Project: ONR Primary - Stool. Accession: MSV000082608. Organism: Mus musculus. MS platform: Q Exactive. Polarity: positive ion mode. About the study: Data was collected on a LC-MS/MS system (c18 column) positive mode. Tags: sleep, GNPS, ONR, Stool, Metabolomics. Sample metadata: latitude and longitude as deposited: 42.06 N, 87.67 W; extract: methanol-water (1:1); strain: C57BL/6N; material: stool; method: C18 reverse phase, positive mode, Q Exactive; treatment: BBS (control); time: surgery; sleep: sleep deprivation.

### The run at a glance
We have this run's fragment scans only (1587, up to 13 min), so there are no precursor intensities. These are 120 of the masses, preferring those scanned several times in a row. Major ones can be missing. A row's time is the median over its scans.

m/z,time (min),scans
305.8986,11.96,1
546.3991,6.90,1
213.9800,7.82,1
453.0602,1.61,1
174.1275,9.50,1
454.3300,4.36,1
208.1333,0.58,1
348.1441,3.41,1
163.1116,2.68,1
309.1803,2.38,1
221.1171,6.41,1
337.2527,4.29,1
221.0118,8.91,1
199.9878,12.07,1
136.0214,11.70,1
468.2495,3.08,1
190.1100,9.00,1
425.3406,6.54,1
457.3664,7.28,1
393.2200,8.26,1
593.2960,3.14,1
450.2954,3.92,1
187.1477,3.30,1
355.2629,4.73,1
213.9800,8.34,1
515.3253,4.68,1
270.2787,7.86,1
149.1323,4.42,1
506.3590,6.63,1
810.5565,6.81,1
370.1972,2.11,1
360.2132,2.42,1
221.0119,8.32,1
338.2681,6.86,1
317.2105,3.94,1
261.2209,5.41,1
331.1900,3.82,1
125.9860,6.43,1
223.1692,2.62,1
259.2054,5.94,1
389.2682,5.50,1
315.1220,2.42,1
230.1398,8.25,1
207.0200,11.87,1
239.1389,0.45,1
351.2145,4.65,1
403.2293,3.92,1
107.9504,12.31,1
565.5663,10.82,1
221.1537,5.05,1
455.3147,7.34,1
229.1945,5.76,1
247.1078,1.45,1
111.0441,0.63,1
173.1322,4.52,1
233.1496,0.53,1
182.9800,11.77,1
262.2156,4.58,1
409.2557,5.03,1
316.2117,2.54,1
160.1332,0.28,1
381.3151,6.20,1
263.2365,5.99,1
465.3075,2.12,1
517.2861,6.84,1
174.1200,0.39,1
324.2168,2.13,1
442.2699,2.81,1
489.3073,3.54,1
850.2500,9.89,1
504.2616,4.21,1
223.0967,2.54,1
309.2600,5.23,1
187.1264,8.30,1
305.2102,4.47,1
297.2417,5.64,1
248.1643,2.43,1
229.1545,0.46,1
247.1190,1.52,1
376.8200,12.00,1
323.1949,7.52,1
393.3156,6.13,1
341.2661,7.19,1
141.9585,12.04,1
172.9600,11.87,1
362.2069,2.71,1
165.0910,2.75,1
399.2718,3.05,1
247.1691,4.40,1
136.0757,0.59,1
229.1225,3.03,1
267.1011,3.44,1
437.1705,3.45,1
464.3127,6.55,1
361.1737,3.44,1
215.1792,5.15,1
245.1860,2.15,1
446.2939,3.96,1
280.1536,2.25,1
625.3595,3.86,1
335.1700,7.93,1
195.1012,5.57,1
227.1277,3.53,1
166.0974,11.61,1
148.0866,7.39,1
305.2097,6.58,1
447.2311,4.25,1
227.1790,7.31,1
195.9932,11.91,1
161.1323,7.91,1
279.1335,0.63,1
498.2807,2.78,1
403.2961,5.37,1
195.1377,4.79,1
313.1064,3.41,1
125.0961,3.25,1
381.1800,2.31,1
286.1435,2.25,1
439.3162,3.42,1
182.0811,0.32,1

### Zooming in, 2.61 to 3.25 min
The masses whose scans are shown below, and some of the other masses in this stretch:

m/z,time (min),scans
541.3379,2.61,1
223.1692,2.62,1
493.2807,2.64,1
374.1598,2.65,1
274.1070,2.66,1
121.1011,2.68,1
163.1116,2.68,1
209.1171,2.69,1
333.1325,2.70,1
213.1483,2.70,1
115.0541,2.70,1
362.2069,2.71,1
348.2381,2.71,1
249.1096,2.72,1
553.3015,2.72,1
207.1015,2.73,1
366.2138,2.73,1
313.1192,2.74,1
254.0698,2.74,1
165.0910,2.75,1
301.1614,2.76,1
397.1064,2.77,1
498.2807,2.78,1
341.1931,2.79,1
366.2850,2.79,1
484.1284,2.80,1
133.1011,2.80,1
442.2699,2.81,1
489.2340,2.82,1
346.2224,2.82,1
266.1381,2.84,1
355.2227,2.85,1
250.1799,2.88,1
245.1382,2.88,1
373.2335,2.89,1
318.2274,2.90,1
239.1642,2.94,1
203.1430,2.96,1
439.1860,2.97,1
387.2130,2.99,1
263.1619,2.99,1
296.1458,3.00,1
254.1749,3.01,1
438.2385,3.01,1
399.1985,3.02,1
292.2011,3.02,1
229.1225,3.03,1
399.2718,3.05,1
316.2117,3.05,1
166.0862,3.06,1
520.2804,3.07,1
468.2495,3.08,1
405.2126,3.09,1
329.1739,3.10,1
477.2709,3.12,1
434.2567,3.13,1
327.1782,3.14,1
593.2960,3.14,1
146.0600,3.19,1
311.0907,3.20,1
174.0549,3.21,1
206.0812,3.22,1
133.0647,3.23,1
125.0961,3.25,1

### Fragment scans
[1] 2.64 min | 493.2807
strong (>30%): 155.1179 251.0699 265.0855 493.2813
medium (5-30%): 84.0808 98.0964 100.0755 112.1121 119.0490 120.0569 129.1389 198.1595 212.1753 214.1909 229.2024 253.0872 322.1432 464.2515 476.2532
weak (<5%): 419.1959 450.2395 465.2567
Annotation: [M+H]+ of C28H36N4O4; a weak lead is O=C1C2c3cc(ccc3OC2c2ccc(O)cc2)C2CC(O)=NCCCN1CCCCNCCCN2 or something close to it. Confidence 0.52. Class: 2-arylbenzofuran flavonoids.
Structure candidates for C28H36N4O4 [M+H]+, most likely first: O=C1C2c3cc(ccc3OC2c2ccc(O)cc2)C2CC(O)=NCCCN1CCCCNCCCN2 (0.35); O=C1CC2NCCCNCCCCN(CCCN1)C(=O)C=Cc1ccc(O)c(c1)Oc1ccc2cc1 (0.12); O=C1CC2NCCCNCCCCN(CCCN1)C(=O)C1c3c(cccc32)OC1c1ccc(O)cc1 (0.11); O=C1CC2NCCCCNCCCN(CCCN1)C(=O)C1c3cc2ccc3OC1c1ccc(O)cc1 (0.06); none of these (0.36)
Assigned peaks: m/z 493.2813 C28H37N4O4+ precursor; m/z 476.2532 C28H34N3O4+ (loss of NH3); m/z 450.2395 C26H32N3O4+ (loss of C2H5N); m/z 419.1959 C25H27N2O4+ (loss of C3H10N2); m/z 322.1432 C20H20NO3+ (loss of C8H17N3O); m/z 265.0855 C17H13O3+; m/z 251.0699 C16H11O3+; m/z 229.2024 C11H25N4O+; m/z 214.1909 C11H24N3O+; m/z 212.1753 C11H22N3O+; m/z 198.1595 C10H20N3O+; m/z 155.1179 C8H15N2O+; m/z 129.1389 C7H17N2+; m/z 120.0569 C8H8O+•; m/z 119.0490 C8H7O+; m/z 112.1121 C7H14N+; m/z 100.0755 C5H10NO+; m/z 98.0964 C6H12N+; m/z 84.0808 C5H10N+

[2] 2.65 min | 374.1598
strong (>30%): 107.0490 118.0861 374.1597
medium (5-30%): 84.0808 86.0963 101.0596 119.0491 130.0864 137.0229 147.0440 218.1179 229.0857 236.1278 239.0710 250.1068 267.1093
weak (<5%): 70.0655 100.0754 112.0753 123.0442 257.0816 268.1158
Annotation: Tentative composition C20H24NO6+. Confidence 0.68.
Structure candidates for C20H23NO6 [M+H]+, most likely first: O=C(O)CCCCNC(Cc1ccc(O)cc1)C(=O)c1ccc(O)cc1O (in silico) (0.12); none of these (0.88)
Assigned peaks: m/z 374.1597 C20H24NO6+ precursor; m/z 267.1093 C13H17NO5+•; m/z 257.0816 C15H13O4+ (loss of C5H11NO2); m/z 250.1068 C13H16NO4+ (loss of C7H8O2); m/z 239.0710 C15H11O3+ (loss of C5H13NO3); m/z 236.1278 C13H18NO3+ (loss of C7H6O3); m/z 229.0857 C14H13O3+ (loss of C6H11NO3); m/z 218.1179 C13H16NO2+ (loss of C7H8O4); m/z 147.0440 C9H7O2+; m/z 137.0229 C7H5O3+; m/z 130.0864 C6H12NO2+; m/z 119.0491 C8H7O+; m/z 118.0861 C5H12NO2+; m/z 107.0490 C7H7O+; m/z 101.0596 C5H9O2+; m/z 86.0963 C5H12N+; m/z 84.0808 C5H10N+

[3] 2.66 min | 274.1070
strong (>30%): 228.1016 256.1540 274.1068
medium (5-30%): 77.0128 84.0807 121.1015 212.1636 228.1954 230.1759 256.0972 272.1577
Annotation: C15H16NO4+; most likely C15H15NO4 as [M+H]+. No structure assigned. A better scan would help confirm this. Confidence 0.71.
Assigned peaks: m/z 274.1068 C15H16NO4+ precursor; m/z 256.0972 C15H14NO3+ (loss of H2O); m/z 228.1016 C14H14NO2+ (loss of CH2O2); m/z 121.1015 C9H13+ (loss of C6H3NO4); m/z 84.0807 C5H10N+ (loss of C10H6O4)

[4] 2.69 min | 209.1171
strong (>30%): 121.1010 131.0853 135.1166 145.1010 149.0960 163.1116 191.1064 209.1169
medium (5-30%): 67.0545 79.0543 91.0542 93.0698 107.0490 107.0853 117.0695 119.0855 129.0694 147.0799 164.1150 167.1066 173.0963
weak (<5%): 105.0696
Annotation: [M+H-H2O]+ of C12H18O4; a weak lead is 12-hydroxyjasmonic acid, O=C(O)CC1CCC(=O)C1CC=CCCO or something close to it. Confidence 0.63.
Structure candidates for C12H18O4 [M+H-H2O]+, most likely first: 12-hydroxyjasmonic acid, O=C(O)CC1CCC(=O)C1CC=CCCO (0.22); 4'-hydroxyjasmonic acid, CC(O)C=CCC1C(=O)CCC1CC(=O)O (0.06); none of these (0.72)
Assigned peaks: m/z 209.1169 C12H17O3+ precursor; m/z 191.1064 C12H15O2+ (loss of H2O); m/z 173.0963 C12H13O+ (loss of 2 H2O); m/z 167.1066 C10H15O2+ (loss of C2H2O); m/z 163.1116 C11H15O+ (loss of CH2O2); m/z 149.0960 C10H13O+ (loss of C2H4O2); m/z 147.0799 C10H11O+ (loss of C2H6O2); m/z 145.1010 C11H13+ (loss of CH2O2 + H2O); m/z 135.1166 C10H15+ (loss of C2H2O3); m/z 131.0853 C10H11+ (loss of C2H6O3); m/z 129.0694 C10H9+; m/z 121.1010 C9H13+ (loss of C3H4O3); m/z 119.0855 C9H11+ (loss of C3H6O3); m/z 117.0695 C9H9+ (loss of C3H8O3); m/z 107.0853 C8H11+ (loss of C4H6O3); m/z 107.0490 C7H7O+ (loss of C5H10O2); m/z 105.0696 C8H9+ (loss of C4H8O3); m/z 93.0698 C7H9+ (loss of C5H8O3); m/z 91.0542 C7H7+ (loss of C5H10O3); m/z 79.0543 C6H7+ (loss of C6H10O3); m/z 67.0545 C5H7+ (loss of C7H10O3)

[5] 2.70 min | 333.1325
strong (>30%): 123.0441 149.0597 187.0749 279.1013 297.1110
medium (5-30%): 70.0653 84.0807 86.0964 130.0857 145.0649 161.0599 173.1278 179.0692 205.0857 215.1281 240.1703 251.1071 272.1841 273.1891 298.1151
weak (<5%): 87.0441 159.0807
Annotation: Mass differences fit 2 H2O to 297.1110, 3 H2O to 279.1013, C6H10O4 to 187.0749. Fragments with one fitting formula: 123.0441 C7H7O2+, 86.0964 C5H12N+, 84.0807 C5H10N+, 70.0653 C4H8N+. Often a marker: 86.0964 (leucine or isoleucine immonium), 84.0807 (lysine or pipecolate immonium); isomers are possible.

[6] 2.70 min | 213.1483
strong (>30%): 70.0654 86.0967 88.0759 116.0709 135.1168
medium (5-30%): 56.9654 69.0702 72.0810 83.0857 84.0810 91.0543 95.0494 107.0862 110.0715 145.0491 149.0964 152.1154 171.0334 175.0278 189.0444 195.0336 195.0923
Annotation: Fragments with one fitting formula: 135.1168 C10H15+, 95.0494 C6H7O+, 83.0857 C6H11+, 69.0702 C5H9+.

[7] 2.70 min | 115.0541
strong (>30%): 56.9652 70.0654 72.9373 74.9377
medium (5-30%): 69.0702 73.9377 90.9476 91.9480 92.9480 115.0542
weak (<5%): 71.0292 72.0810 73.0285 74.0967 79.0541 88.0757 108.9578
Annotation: Unassigned.

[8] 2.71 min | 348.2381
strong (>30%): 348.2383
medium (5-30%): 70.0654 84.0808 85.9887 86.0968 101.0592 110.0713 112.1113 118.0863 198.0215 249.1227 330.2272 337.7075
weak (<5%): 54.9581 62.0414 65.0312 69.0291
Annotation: C17H34NO6+; most likely C17H33NO6 as [M+H]+. No structure assigned. A better scan would help confirm this. Confidence 0.80.
Assigned peaks: m/z 348.2383 C17H34NO6+ precursor; m/z 330.2272 C17H32NO5+ (loss of H2O); m/z 118.0863 C5H12NO2+; m/z 112.1113 C7H14N+; m/z 101.0592 C5H9O2+; m/z 86.0968 C5H12N+; m/z 84.0808 C5H10N+; m/z 70.0654 C4H8N+

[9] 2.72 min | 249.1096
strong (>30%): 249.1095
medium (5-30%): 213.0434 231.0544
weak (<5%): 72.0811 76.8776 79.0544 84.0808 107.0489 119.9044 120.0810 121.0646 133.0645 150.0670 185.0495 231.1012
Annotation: Tentative composition C12H18NaO4+. This ion alone may not settle the call.

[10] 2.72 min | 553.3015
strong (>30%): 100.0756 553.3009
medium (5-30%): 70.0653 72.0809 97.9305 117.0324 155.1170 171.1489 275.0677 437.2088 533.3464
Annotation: Tentative composition C30H41N4O6+. Confidence 0.68.
Structure candidates for C30H40N4O6 [M+H]+, most likely first: CC1CN(C(C)CO)C(=O)c2cc(NC(=O)Cc3ccccc3)ccc2OC1CN(C)C(=O)CN1CCOCC1 (in silico) (0.05); CNCC1Oc2ccc(NC(=O)CCN3CCOCC3)cc2C(=O)N(C(C)COC(=O)c2ccccc2)CC1C (in silico) (0.05); none of these (0.90)
Assigned peaks: m/z 553.3009 C30H41N4O6+ precursor; m/z 171.1489 C9H19N2O+; m/z 155.1170 C8H15N2O+; m/z 100.0756 C5H10NO+; m/z 72.0809 C4H10N+; m/z 70.0653 C4H8N+

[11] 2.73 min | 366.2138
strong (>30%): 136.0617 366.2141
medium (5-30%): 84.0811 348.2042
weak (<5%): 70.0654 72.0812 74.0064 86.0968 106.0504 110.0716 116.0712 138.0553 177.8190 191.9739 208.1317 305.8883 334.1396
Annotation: Mass differences fit H2O to 348.2042. Ranked ion formulas (unconfirmed): C17H28N5O4+, score 0.56. The first would be C17H27N5O4 as [M+H]+. If C17H28N5O4+: assigned ions: 348.2042 C17H26N5O3+, 136.0617 C5H6N5+, 84.0811 C5H10N+.

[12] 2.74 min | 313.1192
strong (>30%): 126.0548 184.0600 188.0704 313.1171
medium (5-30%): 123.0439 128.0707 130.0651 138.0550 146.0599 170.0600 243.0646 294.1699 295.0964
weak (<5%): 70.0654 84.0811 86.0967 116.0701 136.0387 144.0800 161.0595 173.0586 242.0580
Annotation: C17H17N2O4+; most likely C17H16N2O4 as [M+H]+. No structure assigned. Confidence 0.72.
Structure candidates for C17H16N2O4 [M+H]+, most likely first: Calipyridone C, Cc1cc(O)cc(=O)n1C(Cc1c[nH]c2ccccc12)C(=O)O (0.18); 2-(2,6-dihydroxyanilino)-3-(1H-indol-3-yl)propanoic acid, O=C(O)C(Cc1c[nH]c2ccccc12)Nc1c(O)cccc1O (0.06); Cc1ccc(C(=O)NC(Cc2c[nH]c3ccccc23)C(=O)O)o1 (0.05); none of these (0.71)
Assigned peaks: m/z 313.1171 C17H17N2O4+ precursor; m/z 243.0646 C14H11O4+ (loss of C3H6N2); m/z 188.0704 C11H10NO2+ (loss of C6H7NO2); m/z 184.0600 C8H10NO4+ (loss of C9H7N); m/z 170.0600 C11H8NO+ (loss of C6H9NO3); m/z 146.0599 C9H8NO+ (loss of C8H9NO3); m/z 138.0550 C7H8NO2+ (loss of C10H9NO2); m/z 130.0651 C9H8N+ (loss of C8H9NO4); m/z 128.0707 C6H10NO2+ (loss of C11H7NO2); m/z 126.0548 C6H8NO2+ (loss of C11H9NO2); m/z 123.0439 C7H7O2+ (loss of C10H10N2O2); m/z 70.0654 C4H8N+

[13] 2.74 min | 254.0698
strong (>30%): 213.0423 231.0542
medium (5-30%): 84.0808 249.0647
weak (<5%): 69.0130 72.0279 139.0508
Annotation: Likely metal adduct ion. Confidence 0.73.

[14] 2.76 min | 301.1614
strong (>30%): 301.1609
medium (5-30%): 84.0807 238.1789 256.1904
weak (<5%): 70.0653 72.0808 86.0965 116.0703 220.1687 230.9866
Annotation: Fragments with one fitting formula: 116.0703 C5H10NO2+, 86.0965 C5H12N+, 84.0807 C5H10N+, 72.0808 C4H10N+, 70.0653 C4H8N+. Often a marker: 84.0807 (lysine or pipecolate immonium); isomers are possible.

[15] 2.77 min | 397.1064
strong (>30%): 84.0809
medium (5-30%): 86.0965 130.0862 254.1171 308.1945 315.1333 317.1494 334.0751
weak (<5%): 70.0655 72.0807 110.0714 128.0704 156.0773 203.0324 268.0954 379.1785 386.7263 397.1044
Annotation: Mass differences fit SO3 to 317.1494. Fragments with one fitting formula: 130.0862 C6H12NO2+, 86.0965 C5H12N+, 84.0809 C5H10N+. Often a marker: 84.0809 (lysine or pipecolate immonium); isomers are possible. Ranked ion formulas (unconfirmed): C17H21N2O7S+, score 0.18.

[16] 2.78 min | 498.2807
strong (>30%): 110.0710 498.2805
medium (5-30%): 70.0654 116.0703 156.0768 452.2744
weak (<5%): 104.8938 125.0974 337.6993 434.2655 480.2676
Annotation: Tentative composition C24H40N3O8+. Confidence 0.75. Class: Carboxylic acids and derivatives. A better scan would help confirm this.
Assigned peaks: m/z 498.2805 C24H40N3O8+ precursor; m/z 452.2744 C23H38N3O6+ (loss of CH2O2); m/z 434.2655 C23H36N3O5+ (loss of CH2O2 + H2O); m/z 156.0768 C6H10N3O2+; m/z 116.0703 C5H10NO2+; m/z 110.0710 C5H8N3+; m/z 70.0654 C4H8N+

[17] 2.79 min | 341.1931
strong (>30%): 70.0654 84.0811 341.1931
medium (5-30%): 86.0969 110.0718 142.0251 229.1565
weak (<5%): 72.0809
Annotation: Fragments with one fitting formula: 86.0969 C5H12N+, 84.0811 C5H10N+, 72.0809 C4H10N+, 70.0654 C4H8N+. Often a marker: 86.0969 (leucine or isoleucine immonium), 84.0811 (lysine or pipecolate immonium), 70.0654 (proline immonium); isomers are possible.

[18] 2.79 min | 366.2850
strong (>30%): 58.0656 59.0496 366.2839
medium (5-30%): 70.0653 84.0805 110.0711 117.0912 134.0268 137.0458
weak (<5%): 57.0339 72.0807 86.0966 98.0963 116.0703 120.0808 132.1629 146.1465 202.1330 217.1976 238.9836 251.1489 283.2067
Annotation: C18H40NO6+; most likely C18H39NO6 as [M+H]+. No structure assigned. A better scan would help confirm this. Confidence 0.87.
Assigned peaks: m/z 366.2839 C18H40NO6+ precursor; m/z 251.1489 C11H23O6+ (loss of C7H17N); m/z 120.0808 C8H10N+; m/z 117.0912 C6H13O2+; m/z 116.0703 C5H10NO2+; m/z 98.0963 C6H12N+; m/z 86.0966 C5H12N+; m/z 84.0805 C5H10N+; m/z 72.0807 C4H10N+; m/z 70.0653 C4H8N+; m/z 59.0496 C3H7O+; m/z 58.0656 C3H8N+; m/z 57.0339 C3H5O+

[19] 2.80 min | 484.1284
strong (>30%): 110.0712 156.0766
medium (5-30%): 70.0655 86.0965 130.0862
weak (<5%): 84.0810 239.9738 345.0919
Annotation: Fragments with one fitting formula: 156.0766 C6H10N3O2+, 130.0862 C6H12NO2+, 110.0712 C5H8N3+, 86.0965 C5H12N+, 70.0655 C4H8N+. Often a marker: 110.0712 (histidine immonium); isomers are possible.

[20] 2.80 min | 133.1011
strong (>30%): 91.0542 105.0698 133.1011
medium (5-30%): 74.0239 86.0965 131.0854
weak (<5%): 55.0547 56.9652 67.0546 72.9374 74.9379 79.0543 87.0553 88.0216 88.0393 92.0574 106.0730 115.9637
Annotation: Mass differences fit C2H4 to 105.0698, C3H6 to 91.0542. Fragments with one fitting formula: 131.0854 C10H11+, 105.0698 C8H9+, 91.0542 C7H7+. Often a marker: 91.0542 (benzyl or tropylium); isomers are possible.

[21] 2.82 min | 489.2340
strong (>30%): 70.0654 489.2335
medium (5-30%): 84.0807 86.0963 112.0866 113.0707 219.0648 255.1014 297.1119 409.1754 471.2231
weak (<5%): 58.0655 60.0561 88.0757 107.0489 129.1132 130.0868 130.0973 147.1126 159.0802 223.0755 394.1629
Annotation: Mass differences fit H2O to 471.2231. Ranked ion formulas (unconfirmed): C24H33N4O7+, score 0.52. The first would be C24H32N4O7 as [M+H]+. If C24H33N4O7+: fragment formulas: 471.2231 C24H31N4O6+, 409.1754 C23H25N2O5+, 297.1119 C18H17O4+, 255.1014 C16H15O3+, 223.0755 C15H11O2+, 219.0648 C12H11O4+, 130.0973 C5H12N3O+, 129.1132 C5H13N4+, 113.0707 C5H9N2O+, 112.0866 C5H10N3+, 107.0489 C7H7O+, 86.0963 C5H12N+, 84.0807 C5H10N+, 70.0654 C4H8N+.

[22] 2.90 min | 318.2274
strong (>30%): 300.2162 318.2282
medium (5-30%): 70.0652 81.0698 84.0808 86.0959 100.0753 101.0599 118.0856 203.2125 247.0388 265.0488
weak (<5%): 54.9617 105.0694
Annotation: C16H32NO5+; most likely C16H31NO5 as [M+H]+. No structure assigned. A better scan would help confirm this. Confidence 0.89.
Assigned peaks: m/z 318.2282 C16H32NO5+ precursor; m/z 300.2162 C16H30NO4+ (loss of H2O); m/z 118.0856 C5H12NO2+; m/z 105.0694 C8H9+; m/z 101.0599 C5H9O2+; m/z 100.0753 C5H10NO+; m/z 86.0959 C5H12N+; m/z 84.0808 C5H10N+; m/z 81.0698 C6H9+; m/z 70.0652 C4H8N+

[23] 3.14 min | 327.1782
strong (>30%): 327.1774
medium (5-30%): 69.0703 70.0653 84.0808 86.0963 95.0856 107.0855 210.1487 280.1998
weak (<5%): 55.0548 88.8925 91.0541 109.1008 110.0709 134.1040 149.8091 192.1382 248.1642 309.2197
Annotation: Fragments with one fitting formula: 110.0709 C5H8N3+, 109.1008 C8H13+, 107.0855 C8H11+, 95.0856 C7H11+, 91.0541 C7H7+, 86.0963 C5H12N+, 84.0808 C5H10N+, 70.0653 C4H8N+, 69.0703 C5H9+, 55.0548 C4H7+. Often a marker: 110.0709 (histidine immonium), 91.0541 (benzyl or tropylium), 86.0963 (leucine or isoleucine immonium); isomers are possible.

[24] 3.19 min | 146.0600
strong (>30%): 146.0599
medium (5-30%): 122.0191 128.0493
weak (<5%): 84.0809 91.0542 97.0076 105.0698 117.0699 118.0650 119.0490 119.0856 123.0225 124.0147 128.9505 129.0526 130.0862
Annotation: Composition C9H8NO+; not identified further. Confidence 0.98.
Assigned peaks: m/z 146.0599 C9H8NO+ precursor; m/z 128.0493 C9H6N+ (loss of H2O); m/z 119.0490 C8H7O+ (loss of HCN); m/z 118.0650 C8H8N+ (loss of CO); m/z 91.0542 C7H7+ (loss of C2HNO)

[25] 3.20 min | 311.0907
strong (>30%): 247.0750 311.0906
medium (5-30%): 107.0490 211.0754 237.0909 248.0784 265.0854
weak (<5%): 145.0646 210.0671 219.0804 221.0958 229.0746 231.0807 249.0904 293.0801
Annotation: C18H15O5+; most likely C18H14O5 as [M+H]+. No structure assigned. Confidence 0.97.
Assigned peaks: m/z 311.0906 C18H15O5+ precursor; m/z 265.0854 C17H13O3+ (loss of CH2O2); m/z 249.0904 C17H13O2+ (loss of CH2O3); m/z 247.0750 C17H11O2+ (loss of CH2O2 + H2O); m/z 237.0909 C16H13O2+ (loss of C2H2O3); m/z 219.0804 C16H11O+ (loss of C2H4O4); m/z 211.0754 C14H11O2+ (loss of C4H4O3); m/z 145.0646 C10H9O+ (loss of C8H6O4); m/z 107.0490 C7H7O+

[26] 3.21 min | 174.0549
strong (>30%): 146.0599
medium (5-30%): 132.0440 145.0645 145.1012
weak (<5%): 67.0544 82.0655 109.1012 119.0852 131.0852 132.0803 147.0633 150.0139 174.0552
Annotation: Composition C10H8NO2+; not identified further. Confidence 1.00.
Structure candidates, most likely first: (2-oxo-2,3-dihydro-1H-indol-3-yl)acetic acid, O=C(O)CC1C(O)=Nc2ccccc21 as [M+H-H2O]+ (0.26); N-Phenylmaleimide, O=C1C=CC(=O)N1c1ccccc1 as [M+H]+ (0.04); none of these (0.70)
Assigned peaks: m/z 174.0552 C10H8NO2+ precursor; m/z 146.0599 C9H8NO+ (loss of CO); m/z 132.0440 C8H6NO+ (loss of C2H2O)

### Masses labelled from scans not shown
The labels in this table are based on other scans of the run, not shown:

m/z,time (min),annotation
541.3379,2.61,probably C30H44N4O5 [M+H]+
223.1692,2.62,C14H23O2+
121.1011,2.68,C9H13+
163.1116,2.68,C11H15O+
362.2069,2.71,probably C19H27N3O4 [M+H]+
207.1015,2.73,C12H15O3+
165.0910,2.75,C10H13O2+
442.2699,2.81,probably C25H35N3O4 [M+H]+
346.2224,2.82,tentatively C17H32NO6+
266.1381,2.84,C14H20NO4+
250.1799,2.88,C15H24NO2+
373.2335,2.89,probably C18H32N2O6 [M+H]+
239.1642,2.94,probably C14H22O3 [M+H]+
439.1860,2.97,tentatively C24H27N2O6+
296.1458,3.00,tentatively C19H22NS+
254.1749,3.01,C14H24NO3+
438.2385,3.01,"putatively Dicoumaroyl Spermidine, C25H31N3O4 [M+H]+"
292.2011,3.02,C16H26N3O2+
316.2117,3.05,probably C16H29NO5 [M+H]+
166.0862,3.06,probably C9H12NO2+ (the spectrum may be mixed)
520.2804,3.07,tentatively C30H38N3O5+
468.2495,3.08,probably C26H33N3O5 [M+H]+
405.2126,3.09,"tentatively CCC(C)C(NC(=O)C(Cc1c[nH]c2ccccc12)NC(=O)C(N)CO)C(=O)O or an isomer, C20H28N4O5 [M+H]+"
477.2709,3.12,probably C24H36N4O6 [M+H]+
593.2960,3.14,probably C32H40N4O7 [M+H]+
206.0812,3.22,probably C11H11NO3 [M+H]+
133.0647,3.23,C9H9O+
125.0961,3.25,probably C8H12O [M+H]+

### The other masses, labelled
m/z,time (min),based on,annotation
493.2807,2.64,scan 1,"tentatively O=C1C2c3cc(ccc3OC2c2ccc(O)cc2)C2CC(O)=NCCCN1CCCCNCCCN2 or an isomer, C28H36N4O4 [M+H]+"
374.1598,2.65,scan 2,tentatively C20H24NO6+
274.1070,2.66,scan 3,probably C15H15NO4 [M+H]+
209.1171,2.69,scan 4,"tentatively 12-hydroxyjasmonic acid or an isomer, C12H18O4 [M+H-H2O]+"
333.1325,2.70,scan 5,unknown
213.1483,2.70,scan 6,unknown
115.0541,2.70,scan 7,unknown
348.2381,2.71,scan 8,probably C17H33NO6 [M+H]+
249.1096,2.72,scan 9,tentatively C12H18NaO4+
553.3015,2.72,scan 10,tentatively C30H41N4O6+
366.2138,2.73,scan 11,unknown
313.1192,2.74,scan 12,probably C17H16N2O4 [M+H]+
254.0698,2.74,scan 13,probably a metal adduct ion
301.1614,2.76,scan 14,unknown
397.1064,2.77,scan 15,unknown
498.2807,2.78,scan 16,tentatively C24H40N3O8+
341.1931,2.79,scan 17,unknown
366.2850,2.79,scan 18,probably C18H39NO6 [M+H]+
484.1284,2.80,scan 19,unknown
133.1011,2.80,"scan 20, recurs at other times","unknown (perhaps background, or a peak's tail)"
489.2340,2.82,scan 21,unknown
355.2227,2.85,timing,probably [M+H-H2O]+ of the molecule that gives 373.2335 (C18H32N2O6)
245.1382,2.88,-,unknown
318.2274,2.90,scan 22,probably C16H31NO5 [M+H]+
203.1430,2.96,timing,probably [M+H-2H2O]+ of the molecule that gives 239.1642 (C14H22O3)
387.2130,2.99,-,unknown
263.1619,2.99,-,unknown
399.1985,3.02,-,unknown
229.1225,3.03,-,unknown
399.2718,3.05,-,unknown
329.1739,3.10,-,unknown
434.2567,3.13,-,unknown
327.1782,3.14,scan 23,unknown
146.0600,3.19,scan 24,C9H8NO+
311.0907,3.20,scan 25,probably C18H14O5 [M+H]+
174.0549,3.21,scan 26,C10H8NO2+

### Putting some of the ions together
- At 2.89 min, 2 masses probably come from one molecule, C18H32N2O6: 373.2335 [M+H]+ and 355.2227 [M+H-H2O]+.
- At 2.94 min, 2 masses probably come from one molecule, C14H22O3: 239.1642 [M+H]+ and 203.1430 [M+H-2H2O]+.